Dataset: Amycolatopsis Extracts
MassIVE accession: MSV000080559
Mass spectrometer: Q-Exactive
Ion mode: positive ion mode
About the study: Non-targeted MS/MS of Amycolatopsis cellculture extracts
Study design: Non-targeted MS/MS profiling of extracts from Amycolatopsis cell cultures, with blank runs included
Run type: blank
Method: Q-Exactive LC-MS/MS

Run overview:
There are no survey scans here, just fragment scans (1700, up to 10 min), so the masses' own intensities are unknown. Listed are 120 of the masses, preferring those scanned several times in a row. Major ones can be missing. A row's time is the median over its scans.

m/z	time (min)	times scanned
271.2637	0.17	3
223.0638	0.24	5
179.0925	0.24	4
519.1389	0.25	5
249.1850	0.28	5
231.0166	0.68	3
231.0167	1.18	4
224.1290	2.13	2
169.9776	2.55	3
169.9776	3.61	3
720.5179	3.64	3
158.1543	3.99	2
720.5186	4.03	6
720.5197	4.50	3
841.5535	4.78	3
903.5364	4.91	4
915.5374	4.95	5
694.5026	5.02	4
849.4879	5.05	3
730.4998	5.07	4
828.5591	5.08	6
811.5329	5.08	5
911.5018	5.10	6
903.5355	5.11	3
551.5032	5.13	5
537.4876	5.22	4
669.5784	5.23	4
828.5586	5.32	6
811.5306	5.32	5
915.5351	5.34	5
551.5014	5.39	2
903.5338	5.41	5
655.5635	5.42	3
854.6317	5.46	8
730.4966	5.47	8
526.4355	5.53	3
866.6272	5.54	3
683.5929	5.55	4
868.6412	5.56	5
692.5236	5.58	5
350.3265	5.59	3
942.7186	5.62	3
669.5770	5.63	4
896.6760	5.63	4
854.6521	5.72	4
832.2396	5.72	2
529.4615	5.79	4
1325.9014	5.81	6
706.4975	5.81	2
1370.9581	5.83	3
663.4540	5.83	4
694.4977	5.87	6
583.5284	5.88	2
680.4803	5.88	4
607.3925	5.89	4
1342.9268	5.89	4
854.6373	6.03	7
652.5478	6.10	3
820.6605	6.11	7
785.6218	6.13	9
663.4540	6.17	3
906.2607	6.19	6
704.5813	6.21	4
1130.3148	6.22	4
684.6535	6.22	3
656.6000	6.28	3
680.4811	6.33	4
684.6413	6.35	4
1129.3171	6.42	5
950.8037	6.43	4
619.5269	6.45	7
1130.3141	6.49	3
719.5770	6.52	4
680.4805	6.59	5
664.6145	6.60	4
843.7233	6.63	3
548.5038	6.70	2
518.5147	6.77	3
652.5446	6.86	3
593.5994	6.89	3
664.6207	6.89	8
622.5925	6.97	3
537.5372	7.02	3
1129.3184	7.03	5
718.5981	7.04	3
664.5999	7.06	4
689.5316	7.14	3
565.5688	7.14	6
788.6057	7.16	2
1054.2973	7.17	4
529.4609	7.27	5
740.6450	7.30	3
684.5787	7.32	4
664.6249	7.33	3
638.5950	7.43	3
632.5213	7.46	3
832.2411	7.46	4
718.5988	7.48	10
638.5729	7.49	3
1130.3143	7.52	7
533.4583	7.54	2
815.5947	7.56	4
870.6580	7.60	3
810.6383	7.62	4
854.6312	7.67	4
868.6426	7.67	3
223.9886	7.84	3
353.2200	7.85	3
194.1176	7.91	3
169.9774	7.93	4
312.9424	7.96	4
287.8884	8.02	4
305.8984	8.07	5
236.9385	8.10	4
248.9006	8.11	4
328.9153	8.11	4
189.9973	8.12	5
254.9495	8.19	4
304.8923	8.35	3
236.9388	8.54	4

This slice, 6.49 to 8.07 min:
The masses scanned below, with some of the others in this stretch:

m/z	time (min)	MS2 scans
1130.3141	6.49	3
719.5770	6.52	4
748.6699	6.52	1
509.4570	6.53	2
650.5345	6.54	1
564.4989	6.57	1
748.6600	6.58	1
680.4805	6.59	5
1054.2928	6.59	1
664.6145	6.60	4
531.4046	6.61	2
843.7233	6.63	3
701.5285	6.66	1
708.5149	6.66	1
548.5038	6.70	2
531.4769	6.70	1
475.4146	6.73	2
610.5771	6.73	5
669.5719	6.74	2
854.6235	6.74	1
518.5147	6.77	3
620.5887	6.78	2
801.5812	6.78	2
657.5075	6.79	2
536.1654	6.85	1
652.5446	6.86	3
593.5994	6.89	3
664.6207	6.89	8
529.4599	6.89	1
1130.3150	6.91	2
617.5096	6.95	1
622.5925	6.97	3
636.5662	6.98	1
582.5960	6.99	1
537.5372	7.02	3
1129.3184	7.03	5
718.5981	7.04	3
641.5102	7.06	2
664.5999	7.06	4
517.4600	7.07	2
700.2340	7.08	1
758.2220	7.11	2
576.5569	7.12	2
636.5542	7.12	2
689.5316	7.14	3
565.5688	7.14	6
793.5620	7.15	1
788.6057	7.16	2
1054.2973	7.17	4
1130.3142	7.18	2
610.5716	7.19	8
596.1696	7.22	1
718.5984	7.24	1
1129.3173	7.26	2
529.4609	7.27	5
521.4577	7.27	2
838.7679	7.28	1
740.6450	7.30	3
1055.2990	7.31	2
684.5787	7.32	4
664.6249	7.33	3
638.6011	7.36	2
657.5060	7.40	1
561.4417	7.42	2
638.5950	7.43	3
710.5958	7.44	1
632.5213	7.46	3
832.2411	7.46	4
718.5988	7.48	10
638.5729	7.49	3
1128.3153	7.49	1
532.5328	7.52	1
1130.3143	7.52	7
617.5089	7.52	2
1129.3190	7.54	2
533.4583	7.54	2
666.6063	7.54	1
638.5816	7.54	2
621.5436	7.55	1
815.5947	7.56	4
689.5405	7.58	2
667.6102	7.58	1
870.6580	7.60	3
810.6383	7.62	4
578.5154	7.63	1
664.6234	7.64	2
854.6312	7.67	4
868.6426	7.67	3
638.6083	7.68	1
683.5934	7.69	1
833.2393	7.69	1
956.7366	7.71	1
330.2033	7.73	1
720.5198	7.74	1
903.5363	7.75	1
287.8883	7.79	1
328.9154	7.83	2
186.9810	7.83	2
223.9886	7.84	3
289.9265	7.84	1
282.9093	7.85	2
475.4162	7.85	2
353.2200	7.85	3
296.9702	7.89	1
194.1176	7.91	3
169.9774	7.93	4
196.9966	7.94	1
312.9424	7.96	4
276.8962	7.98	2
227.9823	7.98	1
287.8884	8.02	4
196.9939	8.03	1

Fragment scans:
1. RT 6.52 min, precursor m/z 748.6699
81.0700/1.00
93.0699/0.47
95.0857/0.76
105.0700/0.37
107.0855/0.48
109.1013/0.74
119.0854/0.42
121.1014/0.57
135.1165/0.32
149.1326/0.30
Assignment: Candidate ion formulas, none certain: C43H90NO8+ 0.56. If C43H90NO8+: assigned product ions: 149.1326 C11H17+, 135.1165 C10H15+, 121.1014 C9H13+, 119.0854 C9H11+, 109.1013 C8H13+, 107.0855 C8H11+, 105.0700 C8H9+, 95.0857 C7H11+, 93.0699 C7H9+, 81.0700 C6H9+. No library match.

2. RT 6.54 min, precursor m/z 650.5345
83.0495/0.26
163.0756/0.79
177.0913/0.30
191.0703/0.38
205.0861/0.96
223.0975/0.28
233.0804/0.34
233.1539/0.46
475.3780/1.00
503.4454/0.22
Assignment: Candidate ion formulas, none certain: C39H72NO6+ 0.34. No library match.

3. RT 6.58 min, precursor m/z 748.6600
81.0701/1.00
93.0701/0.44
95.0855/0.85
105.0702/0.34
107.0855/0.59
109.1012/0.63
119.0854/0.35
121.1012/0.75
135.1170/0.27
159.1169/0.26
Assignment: Best ion formula, uncertain: C50H86NO3+.
Peak formulas, by exact mass: m/z 81.0701 C6H9+; m/z 93.0701 C7H9+; m/z 95.0855 C7H11+; m/z 105.0702 C8H9+; m/z 107.0855 C8H11+; m/z 109.1012 C8H13+; m/z 119.0854 C9H11+; m/z 121.1012 C9H13+; m/z 135.1170 C10H15+; m/z 159.1169 C12H15+

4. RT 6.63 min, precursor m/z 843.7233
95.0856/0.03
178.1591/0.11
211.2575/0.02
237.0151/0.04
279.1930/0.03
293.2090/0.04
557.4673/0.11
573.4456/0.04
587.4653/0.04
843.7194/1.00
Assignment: Fragments with one fitting formula: 95.0856 C7H11+. Formula: undetermined. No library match.

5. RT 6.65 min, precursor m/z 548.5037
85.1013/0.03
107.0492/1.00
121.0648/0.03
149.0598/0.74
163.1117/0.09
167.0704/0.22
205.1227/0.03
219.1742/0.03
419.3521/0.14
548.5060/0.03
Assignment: [M+NH4]+ of C35H62O3; a weak lead is Irganox 1076, CCCCCCCCCCCCCCCCCCOC(=O)CCc1cc(C(C)(C)C)c(O)c(C(C)(C)C)c1 or something close to it. Likely class: Fatty Acyls.
Peak formulas, by exact mass: m/z 107.0492 C7H7O+; m/z 149.0598 C9H9O2+; m/z 163.1117 C11H15O+; m/z 167.0704 C9H11O3+; m/z 419.3521 C27H47O3+; m/z 548.5060 C35H66NO3+ precursor

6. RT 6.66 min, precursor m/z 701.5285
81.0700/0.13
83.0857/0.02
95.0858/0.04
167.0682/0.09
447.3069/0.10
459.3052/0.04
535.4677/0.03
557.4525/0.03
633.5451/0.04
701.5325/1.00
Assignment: Fragments with one fitting formula: 95.0858 C7H11+, 83.0857 C6H11+, 81.0700 C6H9+. Formula: undetermined. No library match.

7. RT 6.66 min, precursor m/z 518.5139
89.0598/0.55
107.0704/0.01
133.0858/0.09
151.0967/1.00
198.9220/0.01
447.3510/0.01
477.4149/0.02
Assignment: Likely formula C31H64O4 ([M+NH4]+, ion C31H68NO4+). Likely class: Organooxygen compounds.
Structure candidates for C31H64O4 [M+NH4]+, most likely first: 0.39 2-[2-(2-pentacosoxyethoxy)ethoxy]ethanol, CCCCCCCCCCCCCCCCCCCCCCCCCOCCOCCOCCO; 0.19 1-[2-[2-(2-dodecoxyethoxy)ethoxy]ethoxy]tridecane, CCCCCCCCCCCCCOCCOCCOCCOCCCCCCCCCCCC; 0.42 something else
Peak formulas, by exact mass: m/z 151.0967 C6H15O4+

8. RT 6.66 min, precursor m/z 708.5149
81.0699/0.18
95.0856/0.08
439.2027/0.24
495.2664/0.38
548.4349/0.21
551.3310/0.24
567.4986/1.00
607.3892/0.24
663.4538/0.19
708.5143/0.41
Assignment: Mass differences fit C2H7N to 663.4538, C2H8NO4P to 567.4986. Fragments with one fitting formula: 95.0856 C7H11+, 81.0699 C6H9+. Formula: undetermined. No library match.

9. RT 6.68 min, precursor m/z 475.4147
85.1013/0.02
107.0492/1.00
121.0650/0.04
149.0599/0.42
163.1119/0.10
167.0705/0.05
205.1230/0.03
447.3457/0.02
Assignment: [M+H]+ of C31H54O3; a weak lead is octadecyl 3-(3-tert-butyl-4-hydroxyphenyl)propanoate, CCCCCCCCCCCCCCCCCCOC(=O)CCc1ccc(O)c(C(C)(C)C)c1 or something close to it. Likely class: Fatty Acyls.
Structure candidates for C31H54O3 [M+H]+, most likely first: 0.41 octadecyl 3-(3-tert-butyl-4-hydroxyphenyl)propanoate, CCCCCCCCCCCCCCCCCCOC(=O)CCc1ccc(O)c(C(C)(C)C)c1; 0.04 tetradecyl 3-(3,5-ditert-butyl-4-hydroxyphenyl)propanoate, CCCCCCCCCCCCCCOC(=O)CCc1cc(C(C)(C)C)c(O)c(C(C)(C)C)c1; 0.55 something else
Peak formulas, by exact mass: m/z 107.0492 C7H7O+; m/z 121.0650 C8H9O+; m/z 149.0599 C9H9O2+; m/z 163.1119 C11H15O+; m/z 167.0705 C9H11O3+

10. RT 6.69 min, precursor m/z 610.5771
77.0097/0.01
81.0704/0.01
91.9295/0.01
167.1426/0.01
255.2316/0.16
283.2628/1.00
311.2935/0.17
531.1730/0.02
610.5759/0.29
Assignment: Best ion formula, uncertain: C38H76NO4+.
Structure candidates for C38H76NO4 [M]+, most likely first: 0.36 bis(2-hexadecanoyloxyethyl)-dimethylazanium, CCCCCCCCCCCCCCCC(=O)OCC[N+](C)(C)CCOC(=O)CCCCCCCCCCCCCCC; 0.64 something else
Peak formulas, by exact mass: m/z 255.2316 C16H31O2+; m/z 283.2628 C18H35O2+; m/z 311.2935 C20H39O2+; m/z 610.5759 C38H76NO4+ precursor

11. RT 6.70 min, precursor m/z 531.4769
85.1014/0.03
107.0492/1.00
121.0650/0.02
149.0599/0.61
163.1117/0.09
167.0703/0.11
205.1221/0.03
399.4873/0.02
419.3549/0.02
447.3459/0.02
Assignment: Appears at about the same time as scan 5, and the two masses fit one molecule, C35H62O3, as [M+NH4]+ there and [M+H]+ here. Likely Irganox 1076, CCCCCCCCCCCCCCCCCCOC(=O)CCc1cc(C(C)(C)C)c(O)c(C(C)(C)C)c1 or a close isomer (C35H62O3, [M+H]+). Likely class: Fatty Acyls.
Peak formulas, by exact mass: m/z 107.0492 C7H7O+; m/z 149.0599 C9H9O2+; m/z 163.1117 C11H15O+; m/z 167.0703 C9H11O3+

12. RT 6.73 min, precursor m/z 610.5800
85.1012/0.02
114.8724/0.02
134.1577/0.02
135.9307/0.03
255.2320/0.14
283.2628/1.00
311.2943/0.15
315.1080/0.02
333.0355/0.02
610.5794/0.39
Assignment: Best ion formula, uncertain: C38H76NO4+.
Structure candidates for C38H76NO4 [M]+, most likely first: 0.36 bis(2-hexadecanoyloxyethyl)-dimethylazanium, CCCCCCCCCCCCCCCC(=O)OCC[N+](C)(C)CCOC(=O)CCCCCCCCCCCCCCC; 0.64 something else
Peak formulas, by exact mass: m/z 255.2320 C16H31O2+; m/z 283.2628 C18H35O2+; m/z 311.2943 C20H39O2+; m/z 610.5794 C38H76NO4+ precursor

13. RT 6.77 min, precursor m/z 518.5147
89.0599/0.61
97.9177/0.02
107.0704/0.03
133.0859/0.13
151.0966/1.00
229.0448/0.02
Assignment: Likely formula C31H64O4 ([M+NH4]+, ion C31H68NO4+). Likely class: Organooxygen compounds.
Structure candidates for C31H64O4 [M+NH4]+, most likely first: 0.39 2-[2-(2-pentacosoxyethoxy)ethoxy]ethanol, CCCCCCCCCCCCCCCCCCCCCCCCCOCCOCCOCCO; 0.19 1-[2-[2-(2-dodecoxyethoxy)ethoxy]ethoxy]tridecane, CCCCCCCCCCCCCOCCOCCOCCOCCCCCCCCCCCC; 0.42 something else
Peak formulas, by exact mass: m/z 151.0966 C6H15O4+

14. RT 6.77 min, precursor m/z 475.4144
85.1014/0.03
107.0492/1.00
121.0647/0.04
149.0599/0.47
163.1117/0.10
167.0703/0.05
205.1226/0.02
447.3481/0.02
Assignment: [M+H]+ of C31H54O3; a weak lead is octadecyl 3-(3-tert-butyl-4-hydroxyphenyl)propanoate, CCCCCCCCCCCCCCCCCCOC(=O)CCc1ccc(O)c(C(C)(C)C)c1 or something close to it. Likely class: Fatty Acyls.
Structure candidates for C31H54O3 [M+H]+, most likely first: 0.41 octadecyl 3-(3-tert-butyl-4-hydroxyphenyl)propanoate, CCCCCCCCCCCCCCCCCCOC(=O)CCc1ccc(O)c(C(C)(C)C)c1; 0.04 tetradecyl 3-(3,5-ditert-butyl-4-hydroxyphenyl)propanoate, CCCCCCCCCCCCCCOC(=O)CCc1cc(C(C)(C)C)c(O)c(C(C)(C)C)c1; 0.55 something else
Peak formulas, by exact mass: m/z 107.0492 C7H7O+; m/z 121.0647 C8H9O+; m/z 149.0599 C9H9O2+; m/z 163.1117 C11H15O+; m/z 167.0703 C9H11O3+

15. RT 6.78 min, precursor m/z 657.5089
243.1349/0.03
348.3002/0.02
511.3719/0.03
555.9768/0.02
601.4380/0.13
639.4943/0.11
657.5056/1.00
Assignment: Best ion formula, uncertain: C39H70NaO6+. This ion alone may not settle the call.

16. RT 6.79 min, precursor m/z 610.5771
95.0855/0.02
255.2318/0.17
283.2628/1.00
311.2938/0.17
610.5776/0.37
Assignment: Best ion formula, uncertain: C38H76NO4+.
Structure candidates for C38H76NO4 [M]+, most likely first: 0.36 bis(2-hexadecanoyloxyethyl)-dimethylazanium, CCCCCCCCCCCCCCCC(=O)OCC[N+](C)(C)CCOC(=O)CCCCCCCCCCCCCCC; 0.64 something else
Peak formulas, by exact mass: m/z 255.2318 C16H31O2+; m/z 283.2628 C18H35O2+; m/z 311.2938 C20H39O2+; m/z 610.5776 C38H76NO4+ precursor

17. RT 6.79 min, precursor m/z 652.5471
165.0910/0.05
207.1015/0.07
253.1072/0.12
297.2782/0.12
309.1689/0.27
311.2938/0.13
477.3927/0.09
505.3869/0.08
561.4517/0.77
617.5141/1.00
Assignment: Best ion formula, uncertain: C39H74NO6+. A better scan would help confirm this.
Peak formulas, by exact mass: m/z 165.0910 C10H13O2+; m/z 207.1015 C12H15O3+; m/z 253.1072 C13H17O5+; m/z 297.2782 C19H37O2+; m/z 309.1689 C17H25O5+; m/z 311.2938 C20H39O2+; m/z 477.3927 C30H53O4+; m/z 617.5141 C39H69O5+ (loss of H2O + NH3)

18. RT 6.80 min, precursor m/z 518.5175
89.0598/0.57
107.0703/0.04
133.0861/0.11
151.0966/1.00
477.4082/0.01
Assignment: Likely formula C31H64O4 ([M+NH4]+, ion C31H68NO4+). Likely class: Organooxygen compounds.
Structure candidates for C31H64O4 [M+NH4]+, most likely first: 0.39 2-[2-(2-pentacosoxyethoxy)ethoxy]ethanol, CCCCCCCCCCCCCCCCCCCCCCCCCOCCOCCOCCO; 0.19 1-[2-[2-(2-dodecoxyethoxy)ethoxy]ethoxy]tridecane, CCCCCCCCCCCCCOCCOCCOCCOCCCCCCCCCCCC; 0.42 something else
Peak formulas, by exact mass: m/z 151.0966 C6H15O4+

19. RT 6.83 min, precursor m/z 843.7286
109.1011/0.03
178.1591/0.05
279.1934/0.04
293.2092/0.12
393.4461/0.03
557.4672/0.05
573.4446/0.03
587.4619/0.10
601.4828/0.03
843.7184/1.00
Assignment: Fragments with one fitting formula: 109.1011 C8H13+. Formula: undetermined. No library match.

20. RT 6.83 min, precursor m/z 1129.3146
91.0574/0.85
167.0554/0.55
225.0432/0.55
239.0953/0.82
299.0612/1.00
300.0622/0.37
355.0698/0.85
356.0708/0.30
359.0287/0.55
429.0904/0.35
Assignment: Likely siloxane background ion.

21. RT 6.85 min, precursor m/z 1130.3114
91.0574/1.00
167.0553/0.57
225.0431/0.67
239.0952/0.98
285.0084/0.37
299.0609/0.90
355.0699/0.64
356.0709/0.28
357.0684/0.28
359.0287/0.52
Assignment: Likely siloxane background ion.

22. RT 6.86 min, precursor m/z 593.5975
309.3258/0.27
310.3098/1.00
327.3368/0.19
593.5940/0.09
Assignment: Likely CCCCCCCCCCCCCCCCCC(=O)NCCNC(=O)CCCCCCCCCCCCCCCCC or a close isomer (C38H76N2O2, [M+H]+). Likely class: Fatty Acyls.
Peak formulas, by exact mass: m/z 309.3258 C20H41N2+; m/z 310.3098 C20H40NO+; m/z 327.3368 C20H43N2O+; m/z 593.5940 C38H77N2O2+ precursor

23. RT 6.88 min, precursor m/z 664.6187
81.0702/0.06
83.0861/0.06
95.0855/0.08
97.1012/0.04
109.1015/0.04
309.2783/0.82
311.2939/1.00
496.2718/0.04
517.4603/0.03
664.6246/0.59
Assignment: Fragments with one fitting formula: 95.0855 C7H11+, 83.0861 C6H11+, 81.0702 C6H9+. Formula: undetermined. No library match.

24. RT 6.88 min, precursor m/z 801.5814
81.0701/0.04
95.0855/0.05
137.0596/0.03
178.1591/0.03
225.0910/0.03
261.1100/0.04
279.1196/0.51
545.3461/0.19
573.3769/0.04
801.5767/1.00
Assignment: Fragments with one fitting formula: 95.0855 C7H11+, 81.0701 C6H9+. Formula: undetermined. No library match.

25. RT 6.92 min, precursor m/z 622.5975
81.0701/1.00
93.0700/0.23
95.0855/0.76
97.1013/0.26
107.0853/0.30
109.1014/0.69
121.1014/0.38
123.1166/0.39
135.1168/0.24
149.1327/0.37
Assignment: Fragments with one fitting formula: 149.1327 C11H17+, 135.1168 C10H15+, 123.1166 C9H15+, 121.1014 C9H13+, 109.1014 C8H13+, 107.0853 C8H11+, 97.1013 C7H13+, 95.0855 C7H11+, 93.0700 C7H9+, 81.0701 C6H9+. Candidate ion formulas, none certain: C43H76NO+ 0.49. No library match.

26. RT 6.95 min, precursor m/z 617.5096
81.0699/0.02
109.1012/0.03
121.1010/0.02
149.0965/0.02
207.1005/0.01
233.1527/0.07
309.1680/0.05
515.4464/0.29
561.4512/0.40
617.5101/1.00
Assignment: Fragments with one fitting formula: 109.1012 C8H13+, 81.0699 C6H9+. Candidate ion formulas, none certain: C34H69N2O7+ 0.18. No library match.

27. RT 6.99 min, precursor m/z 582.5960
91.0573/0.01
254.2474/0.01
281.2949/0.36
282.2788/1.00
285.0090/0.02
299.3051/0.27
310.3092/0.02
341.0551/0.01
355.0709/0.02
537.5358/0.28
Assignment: [M+NH4]+ of C36H72N2O2; a weak lead is N-[2-(hexadecanoylamino)ethyl]octadecanamide, CCCCCCCCCCCCCCCCCC(=O)NCCNC(=O)CCCCCCCCCCCCCCC or something close to it.
Peak formulas, by exact mass: m/z 281.2949 C18H37N2+; m/z 282.2788 C18H36NO+; m/z 299.3051 C18H39N2O+; m/z 537.5358 C34H69N2O2+ (loss of C2H7N)

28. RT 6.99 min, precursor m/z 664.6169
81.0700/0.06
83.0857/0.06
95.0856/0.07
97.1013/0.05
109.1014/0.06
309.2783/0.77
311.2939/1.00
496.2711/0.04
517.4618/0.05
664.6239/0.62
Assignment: Fragments with one fitting formula: 109.1014 C8H13+, 97.1013 C7H13+, 95.0856 C7H11+, 83.0857 C6H11+, 81.0700 C6H9+. Formula: undetermined. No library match.

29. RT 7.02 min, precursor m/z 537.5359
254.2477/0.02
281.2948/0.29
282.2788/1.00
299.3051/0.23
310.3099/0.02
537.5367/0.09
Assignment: Likely N-[2-(hexadecanoylamino)ethyl]hexadecanamide, CCCCCCCCCCCCCCCC(=O)NCCNC(=O)CCCCCCCCCCCCCCC or a close isomer (C34H68N2O2, [M+H]+). Likely class: Fatty Acyls.
Peak formulas, by exact mass: m/z 281.2948 C18H37N2+; m/z 282.2788 C18H36NO+; m/z 299.3051 C18H39N2O+; m/z 537.5367 C34H69N2O2+ precursor

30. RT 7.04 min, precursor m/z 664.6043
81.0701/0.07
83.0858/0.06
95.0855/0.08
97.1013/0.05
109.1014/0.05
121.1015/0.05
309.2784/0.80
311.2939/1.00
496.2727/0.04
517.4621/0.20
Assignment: Candidate ion formulas, none certain: C45H78NO2+ 0.66. Top candidate: [M+NH4]+ of C45H74O2. If C45H78NO2+: fragment formulas: 311.2939 C20H39O2+, 309.2784 C20H37O2+, 121.1015 C9H13+, 109.1014 C8H13+, 97.1013 C7H13+, 95.0855 C7H11+, 83.0858 C6H11+, 81.0701 C6H9+. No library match.

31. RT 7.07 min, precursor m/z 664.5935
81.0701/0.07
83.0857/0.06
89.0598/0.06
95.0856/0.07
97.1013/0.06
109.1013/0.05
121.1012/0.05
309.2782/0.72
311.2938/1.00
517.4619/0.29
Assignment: Fragments with one fitting formula: 109.1013 C8H13+, 97.1013 C7H13+, 95.0856 C7H11+, 89.0598 C4H9O2+, 83.0857 C6H11+, 81.0701 C6H9+. Candidate ion formulas, none certain: C41H78NO5+ 0.26. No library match.

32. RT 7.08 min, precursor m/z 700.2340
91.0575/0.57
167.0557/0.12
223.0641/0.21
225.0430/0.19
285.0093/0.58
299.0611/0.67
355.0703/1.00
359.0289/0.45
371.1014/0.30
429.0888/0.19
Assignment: Likely siloxane background ion.

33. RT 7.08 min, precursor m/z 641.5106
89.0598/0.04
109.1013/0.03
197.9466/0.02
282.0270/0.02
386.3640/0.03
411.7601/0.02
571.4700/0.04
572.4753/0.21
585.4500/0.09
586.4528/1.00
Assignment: Likely formula C39H70O5 ([M+Na]+, ion C39H70NaO5+). This ion alone may not settle the call.
Peak formulas, by exact mass: m/z 585.4500 C35H62NaO5+ (loss of C4H8)

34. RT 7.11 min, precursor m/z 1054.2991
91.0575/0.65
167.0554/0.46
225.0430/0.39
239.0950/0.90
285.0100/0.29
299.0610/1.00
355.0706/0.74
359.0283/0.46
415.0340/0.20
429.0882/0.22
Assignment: Likely siloxane background ion.

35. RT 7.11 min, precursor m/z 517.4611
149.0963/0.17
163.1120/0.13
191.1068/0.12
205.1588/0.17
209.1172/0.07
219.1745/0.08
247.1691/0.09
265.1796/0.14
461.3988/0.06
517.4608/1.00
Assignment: Best ion formula, uncertain: C34H61O3+.
Peak formulas, by exact mass: m/z 149.0963 C10H13O+; m/z 163.1120 C11H15O+; m/z 191.1068 C12H15O2+; m/z 205.1588 C14H21O+; m/z 209.1172 C12H17O3+; m/z 219.1745 C15H23O+; m/z 247.1691 C16H23O2+; m/z 265.1796 C16H25O3+; m/z 461.3988 C30H53O3+ (loss of C4H8); m/z 517.4608 C34H61O3+ precursor

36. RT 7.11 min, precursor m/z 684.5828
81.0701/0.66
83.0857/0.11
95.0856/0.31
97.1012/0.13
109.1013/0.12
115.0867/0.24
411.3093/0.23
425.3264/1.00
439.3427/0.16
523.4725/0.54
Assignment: Best ion formula, uncertain: C40H78NO7+.
Peak formulas, by exact mass: m/z 81.0701 C6H9+; m/z 83.0857 C6H11+; m/z 95.0856 C7H11+; m/z 97.1012 C7H13+; m/z 109.1013 C8H13+; m/z 411.3093 C24H43O5+; m/z 425.3264 C25H45O5+; m/z 439.3427 C26H47O5+; m/z 523.4725 C33H63O4+

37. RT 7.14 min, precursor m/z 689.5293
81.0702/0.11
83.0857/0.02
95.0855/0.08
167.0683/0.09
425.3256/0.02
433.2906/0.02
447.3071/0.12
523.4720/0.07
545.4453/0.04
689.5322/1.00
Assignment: Best ion formula, uncertain: C40H74NaO7+.
Peak formulas, by exact mass: m/z 81.0702 C6H9+; m/z 83.0857 C6H11+; m/z 95.0855 C7H11+; m/z 167.0683 C7H12NaO3+; m/z 433.2906 C24H42NaO5+; m/z 447.3071 C25H44NaO5+; m/z 545.4453 C31H61O7+; m/z 689.5322 C40H74NaO7+ precursor

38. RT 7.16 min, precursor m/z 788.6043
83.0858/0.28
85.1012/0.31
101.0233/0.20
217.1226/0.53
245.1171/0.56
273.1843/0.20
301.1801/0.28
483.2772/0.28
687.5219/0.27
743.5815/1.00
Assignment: Mass differences fit CH3NO to 743.5815. Fragments with one fitting formula: 101.0233 C4H5O3+, 85.1012 C6H13+, 83.0858 C6H11+. Formula: undetermined. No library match.

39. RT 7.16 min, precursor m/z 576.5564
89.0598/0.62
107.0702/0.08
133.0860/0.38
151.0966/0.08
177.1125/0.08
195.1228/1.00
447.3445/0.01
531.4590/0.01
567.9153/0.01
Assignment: Likely formula C34H70O5 ([M+NH4]+, ion C34H74NO5+).
Structure candidates for C34H70O5 [M+NH4]+, most likely first: 0.17 CCCCCCCCCCCCCCCCCCCCCCCCCCOCCOCCOCCOCCO (in silico); 0.07 CCCCCCCCCCCCCOCCOCCOCCOCCOCCCCCCCCCCCCC; 0.76 something else
Peak formulas, by exact mass: m/z 107.0702 C4H11O3+; m/z 151.0966 C6H15O4+; m/z 195.1228 C8H19O5+

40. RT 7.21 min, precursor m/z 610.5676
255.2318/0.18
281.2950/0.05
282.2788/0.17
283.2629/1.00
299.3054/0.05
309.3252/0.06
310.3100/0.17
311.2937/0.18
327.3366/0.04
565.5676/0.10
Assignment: Candidate ion formulas, none certain: C40H72N3O+ 0.23. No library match.

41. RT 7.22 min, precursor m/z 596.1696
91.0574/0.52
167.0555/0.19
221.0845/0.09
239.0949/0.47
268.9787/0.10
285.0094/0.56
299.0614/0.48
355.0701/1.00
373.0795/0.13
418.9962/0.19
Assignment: Likely siloxane background ion.

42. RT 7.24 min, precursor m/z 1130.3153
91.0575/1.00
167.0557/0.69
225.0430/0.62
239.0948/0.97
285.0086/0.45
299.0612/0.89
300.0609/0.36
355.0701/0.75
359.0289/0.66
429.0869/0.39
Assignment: Likely siloxane background ion.

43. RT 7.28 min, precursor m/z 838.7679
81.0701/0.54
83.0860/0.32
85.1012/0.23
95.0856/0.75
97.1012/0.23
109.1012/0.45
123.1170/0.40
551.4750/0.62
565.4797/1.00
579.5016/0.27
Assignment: Fragments with one fitting formula: 123.1170 C9H15+, 109.1012 C8H13+, 97.1012 C7H13+, 95.0856 C7H11+, 85.1012 C6H13+, 83.0860 C6H11+, 81.0701 C6H9+. Formula: undetermined. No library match.

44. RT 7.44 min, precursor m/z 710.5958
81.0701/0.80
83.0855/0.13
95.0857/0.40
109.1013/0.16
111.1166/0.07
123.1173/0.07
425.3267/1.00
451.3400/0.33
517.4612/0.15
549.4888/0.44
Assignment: Best ion formula, uncertain: C42H80NO7+.
Peak formulas, by exact mass: m/z 81.0701 C6H9+; m/z 83.0855 C6H11+; m/z 95.0857 C7H11+; m/z 109.1013 C8H13+; m/z 111.1166 C8H15+; m/z 123.1173 C9H15+; m/z 425.3267 C25H45O5+; m/z 451.3400 C27H47O5+; m/z 517.4612 C34H61O3+; m/z 549.4888 C35H65O4+

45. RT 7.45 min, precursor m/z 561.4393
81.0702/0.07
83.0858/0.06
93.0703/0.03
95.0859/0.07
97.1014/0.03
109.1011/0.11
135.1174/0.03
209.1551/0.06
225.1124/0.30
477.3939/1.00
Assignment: Candidate ion formulas, none certain: C31H61O8+ 0.59. Top candidate: [M+H]+ of C31H60O8. If C31H61O8+: peaks explained: 477.3939 C30H53O4+, 225.1124 C12H17O4+, 209.1551 C13H21O2+, 109.1011 C8H13+, 95.0859 C7H11+, 83.0858 C6H11+, 81.0702 C6H9+. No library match.

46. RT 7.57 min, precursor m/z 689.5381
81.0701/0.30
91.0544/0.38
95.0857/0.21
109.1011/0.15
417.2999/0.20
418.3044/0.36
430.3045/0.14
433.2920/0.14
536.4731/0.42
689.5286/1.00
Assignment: Best ion formula, uncertain: C40H74NaO7+. This ion alone may not settle the call.
Peak formulas, by exact mass: m/z 81.0701 C6H9+; m/z 91.0544 C7H7+; m/z 95.0857 C7H11+; m/z 109.1011 C8H13+; m/z 417.2999 C24H42NaO4+; m/z 433.2920 C24H42NaO5+; m/z 689.5286 C40H74NaO7+ precursor

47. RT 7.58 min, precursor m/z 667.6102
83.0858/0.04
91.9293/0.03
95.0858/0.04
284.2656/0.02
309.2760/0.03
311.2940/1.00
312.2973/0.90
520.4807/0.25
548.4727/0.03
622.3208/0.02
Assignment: Best ion formula, uncertain: C41H80NO5+. The selected precursor is its M+1 isotope peak.

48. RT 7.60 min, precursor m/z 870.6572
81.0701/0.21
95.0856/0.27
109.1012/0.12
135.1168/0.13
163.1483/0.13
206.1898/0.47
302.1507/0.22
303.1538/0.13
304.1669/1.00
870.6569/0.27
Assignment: Fragments with one fitting formula: 163.1483 C12H19+, 135.1168 C10H15+, 109.1012 C8H13+, 95.0856 C7H11+, 81.0701 C6H9+. Formula: undetermined. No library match.

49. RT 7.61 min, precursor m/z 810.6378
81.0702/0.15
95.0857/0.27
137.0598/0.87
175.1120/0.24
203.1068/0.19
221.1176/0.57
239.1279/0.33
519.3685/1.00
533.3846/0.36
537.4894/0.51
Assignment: Fragments with one fitting formula: 95.0857 C7H11+, 81.0702 C6H9+. Formula: undetermined. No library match.

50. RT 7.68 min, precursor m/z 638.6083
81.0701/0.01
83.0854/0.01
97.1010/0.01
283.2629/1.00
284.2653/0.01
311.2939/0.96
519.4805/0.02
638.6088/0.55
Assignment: Best ion formula, uncertain: C40H80NO4+.
Peak formulas, by exact mass: m/z 283.2629 C18H35O2+; m/z 311.2939 C20H39O2+; m/z 638.6088 C40H80NO4+ precursor

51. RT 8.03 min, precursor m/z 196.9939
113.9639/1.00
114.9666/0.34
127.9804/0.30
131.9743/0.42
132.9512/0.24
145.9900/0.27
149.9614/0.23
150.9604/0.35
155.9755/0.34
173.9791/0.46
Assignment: Likely inorganic or metal-containing ion.

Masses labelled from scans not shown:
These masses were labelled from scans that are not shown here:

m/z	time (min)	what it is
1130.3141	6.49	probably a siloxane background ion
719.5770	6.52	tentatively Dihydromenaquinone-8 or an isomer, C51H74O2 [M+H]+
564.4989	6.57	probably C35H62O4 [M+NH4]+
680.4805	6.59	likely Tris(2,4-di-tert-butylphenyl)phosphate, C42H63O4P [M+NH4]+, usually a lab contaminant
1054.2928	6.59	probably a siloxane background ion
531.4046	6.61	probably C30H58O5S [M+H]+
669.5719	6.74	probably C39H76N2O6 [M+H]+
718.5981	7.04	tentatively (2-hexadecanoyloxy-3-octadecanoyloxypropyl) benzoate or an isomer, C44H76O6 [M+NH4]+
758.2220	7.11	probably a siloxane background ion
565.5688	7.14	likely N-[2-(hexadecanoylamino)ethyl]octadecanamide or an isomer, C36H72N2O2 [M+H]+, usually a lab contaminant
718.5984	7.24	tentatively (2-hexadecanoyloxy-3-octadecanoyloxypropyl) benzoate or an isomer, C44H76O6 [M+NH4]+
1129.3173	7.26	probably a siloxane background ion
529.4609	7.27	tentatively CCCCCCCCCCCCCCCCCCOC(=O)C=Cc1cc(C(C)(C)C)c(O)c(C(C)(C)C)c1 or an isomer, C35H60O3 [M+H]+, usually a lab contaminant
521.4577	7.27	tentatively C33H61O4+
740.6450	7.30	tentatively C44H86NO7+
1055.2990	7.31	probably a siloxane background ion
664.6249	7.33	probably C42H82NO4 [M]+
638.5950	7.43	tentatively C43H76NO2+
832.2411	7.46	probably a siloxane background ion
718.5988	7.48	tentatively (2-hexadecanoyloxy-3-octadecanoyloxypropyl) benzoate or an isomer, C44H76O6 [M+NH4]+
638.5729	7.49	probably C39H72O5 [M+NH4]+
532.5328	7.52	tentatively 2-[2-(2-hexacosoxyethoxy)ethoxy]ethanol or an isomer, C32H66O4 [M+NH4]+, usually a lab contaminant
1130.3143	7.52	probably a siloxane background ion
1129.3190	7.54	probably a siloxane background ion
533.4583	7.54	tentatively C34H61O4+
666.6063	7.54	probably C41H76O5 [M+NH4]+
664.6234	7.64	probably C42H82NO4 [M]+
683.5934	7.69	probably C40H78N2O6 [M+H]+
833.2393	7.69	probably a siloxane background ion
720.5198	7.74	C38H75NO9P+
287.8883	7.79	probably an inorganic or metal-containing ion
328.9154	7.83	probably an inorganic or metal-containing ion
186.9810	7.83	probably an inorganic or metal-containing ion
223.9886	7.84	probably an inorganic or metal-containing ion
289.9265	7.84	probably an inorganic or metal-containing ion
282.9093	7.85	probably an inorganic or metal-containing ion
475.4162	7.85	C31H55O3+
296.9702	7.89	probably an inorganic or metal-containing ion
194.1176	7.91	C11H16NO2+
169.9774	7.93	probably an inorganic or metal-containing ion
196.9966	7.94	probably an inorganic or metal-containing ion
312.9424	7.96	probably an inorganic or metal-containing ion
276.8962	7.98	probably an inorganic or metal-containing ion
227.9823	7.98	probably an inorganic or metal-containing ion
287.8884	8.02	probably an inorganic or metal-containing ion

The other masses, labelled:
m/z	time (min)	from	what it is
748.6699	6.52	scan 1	no label
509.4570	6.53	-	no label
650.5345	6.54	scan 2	no label
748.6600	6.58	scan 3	tentatively C50H86NO3+
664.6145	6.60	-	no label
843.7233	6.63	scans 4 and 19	no label
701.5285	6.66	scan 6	no label
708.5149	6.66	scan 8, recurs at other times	no label (perhaps background, or a peak's tail)
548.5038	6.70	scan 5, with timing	probably [M+NH4]+ of the molecule that gives 531.4769 (likely Irganox 1076 or an isomer), usually a lab contaminant
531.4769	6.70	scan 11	likely Irganox 1076 or an isomer, C35H62O3 [M+H]+, usually a lab contaminant
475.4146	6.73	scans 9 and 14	tentatively octadecyl 3-(3-tert-butyl-4-hydroxyphenyl)propanoate or an isomer, C31H54O3 [M+H]+, usually a lab contaminant
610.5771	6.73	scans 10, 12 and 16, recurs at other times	tentatively C38H76NO4+ (perhaps background, or a peak's tail)
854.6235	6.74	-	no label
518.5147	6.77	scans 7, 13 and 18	probably C31H64O4 [M+NH4]+
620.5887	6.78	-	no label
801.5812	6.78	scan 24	no label
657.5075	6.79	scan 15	tentatively C39H70NaO6+
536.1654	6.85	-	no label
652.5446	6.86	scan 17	tentatively C39H74NO6+
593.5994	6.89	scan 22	likely CCCCCCCCCCCCCCCCCC(=O)NCCNC(=O)CCCCCCCCCCCCCCCCC or an isomer, C38H76N2O2 [M+H]+, usually a lab contaminant
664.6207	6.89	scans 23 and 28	no label
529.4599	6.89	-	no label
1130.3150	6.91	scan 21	probably a siloxane background ion
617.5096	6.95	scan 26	no label
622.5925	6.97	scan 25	no label
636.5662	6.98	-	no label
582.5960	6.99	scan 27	tentatively N-[2-(hexadecanoylamino)ethyl]octadecanamide or an isomer, C36H72N2O2 [M+NH4]+, usually a lab contaminant
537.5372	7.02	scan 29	likely N-[2-(hexadecanoylamino)ethyl]hexadecanamide or an isomer, C34H68N2O2 [M+H]+, usually a lab contaminant
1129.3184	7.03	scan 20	probably a siloxane background ion
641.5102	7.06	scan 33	probably C39H70O5 [M+Na]+
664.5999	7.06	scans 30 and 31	no label
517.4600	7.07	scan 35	tentatively C34H61O3+
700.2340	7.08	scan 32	probably a siloxane background ion
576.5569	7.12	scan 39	probably C34H70O5 [M+NH4]+
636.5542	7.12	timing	probably [M+NH4]+ of the molecule that gives 641.5102 (C39H70O5)
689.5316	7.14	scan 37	tentatively C40H74NaO7+
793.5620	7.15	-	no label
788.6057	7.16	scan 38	no label
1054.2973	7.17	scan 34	probably a siloxane background ion
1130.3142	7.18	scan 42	probably a siloxane background ion
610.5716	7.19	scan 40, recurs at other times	no label (perhaps background, or a peak's tail)
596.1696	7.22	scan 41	probably a siloxane background ion
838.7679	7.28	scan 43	no label
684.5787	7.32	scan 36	tentatively C40H78NO7+
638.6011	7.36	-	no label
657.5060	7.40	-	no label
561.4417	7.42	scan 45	no label
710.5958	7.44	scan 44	tentatively C42H80NO7+
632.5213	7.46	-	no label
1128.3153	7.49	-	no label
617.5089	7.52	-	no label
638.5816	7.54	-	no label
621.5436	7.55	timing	probably [M+H]+ of the molecule that gives 638.5729 (C39H72O5)
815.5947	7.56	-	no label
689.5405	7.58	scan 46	tentatively C40H74NaO7+
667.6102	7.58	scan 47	perhaps an isotope peak of C41H80NO5+
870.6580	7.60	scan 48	no label
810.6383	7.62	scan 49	no label
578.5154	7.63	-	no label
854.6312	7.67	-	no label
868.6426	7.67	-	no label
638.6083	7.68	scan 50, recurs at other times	tentatively C40H80NO4+ (perhaps background, or a peak's tail)
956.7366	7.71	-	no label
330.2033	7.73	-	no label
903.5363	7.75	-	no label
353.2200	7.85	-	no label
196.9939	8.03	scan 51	probably an inorganic or metal-containing ion

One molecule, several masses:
- At 6.70 min, 2 masses probably come from one molecule, likely Irganox 1076 or an isomer (C35H62O3), usually a lab contaminant: 531.4769 [M+H]+ and 548.5038 [M+NH4]+.
- At 7.06 min, 2 masses probably come from one molecule, C39H70O5: 641.5102 [M+Na]+ and 636.5542 [M+NH4]+.
- At 7.49 min, 2 masses probably come from one molecule, C39H72O5: 638.5729 [M+NH4]+ and 621.5436 [M+H]+.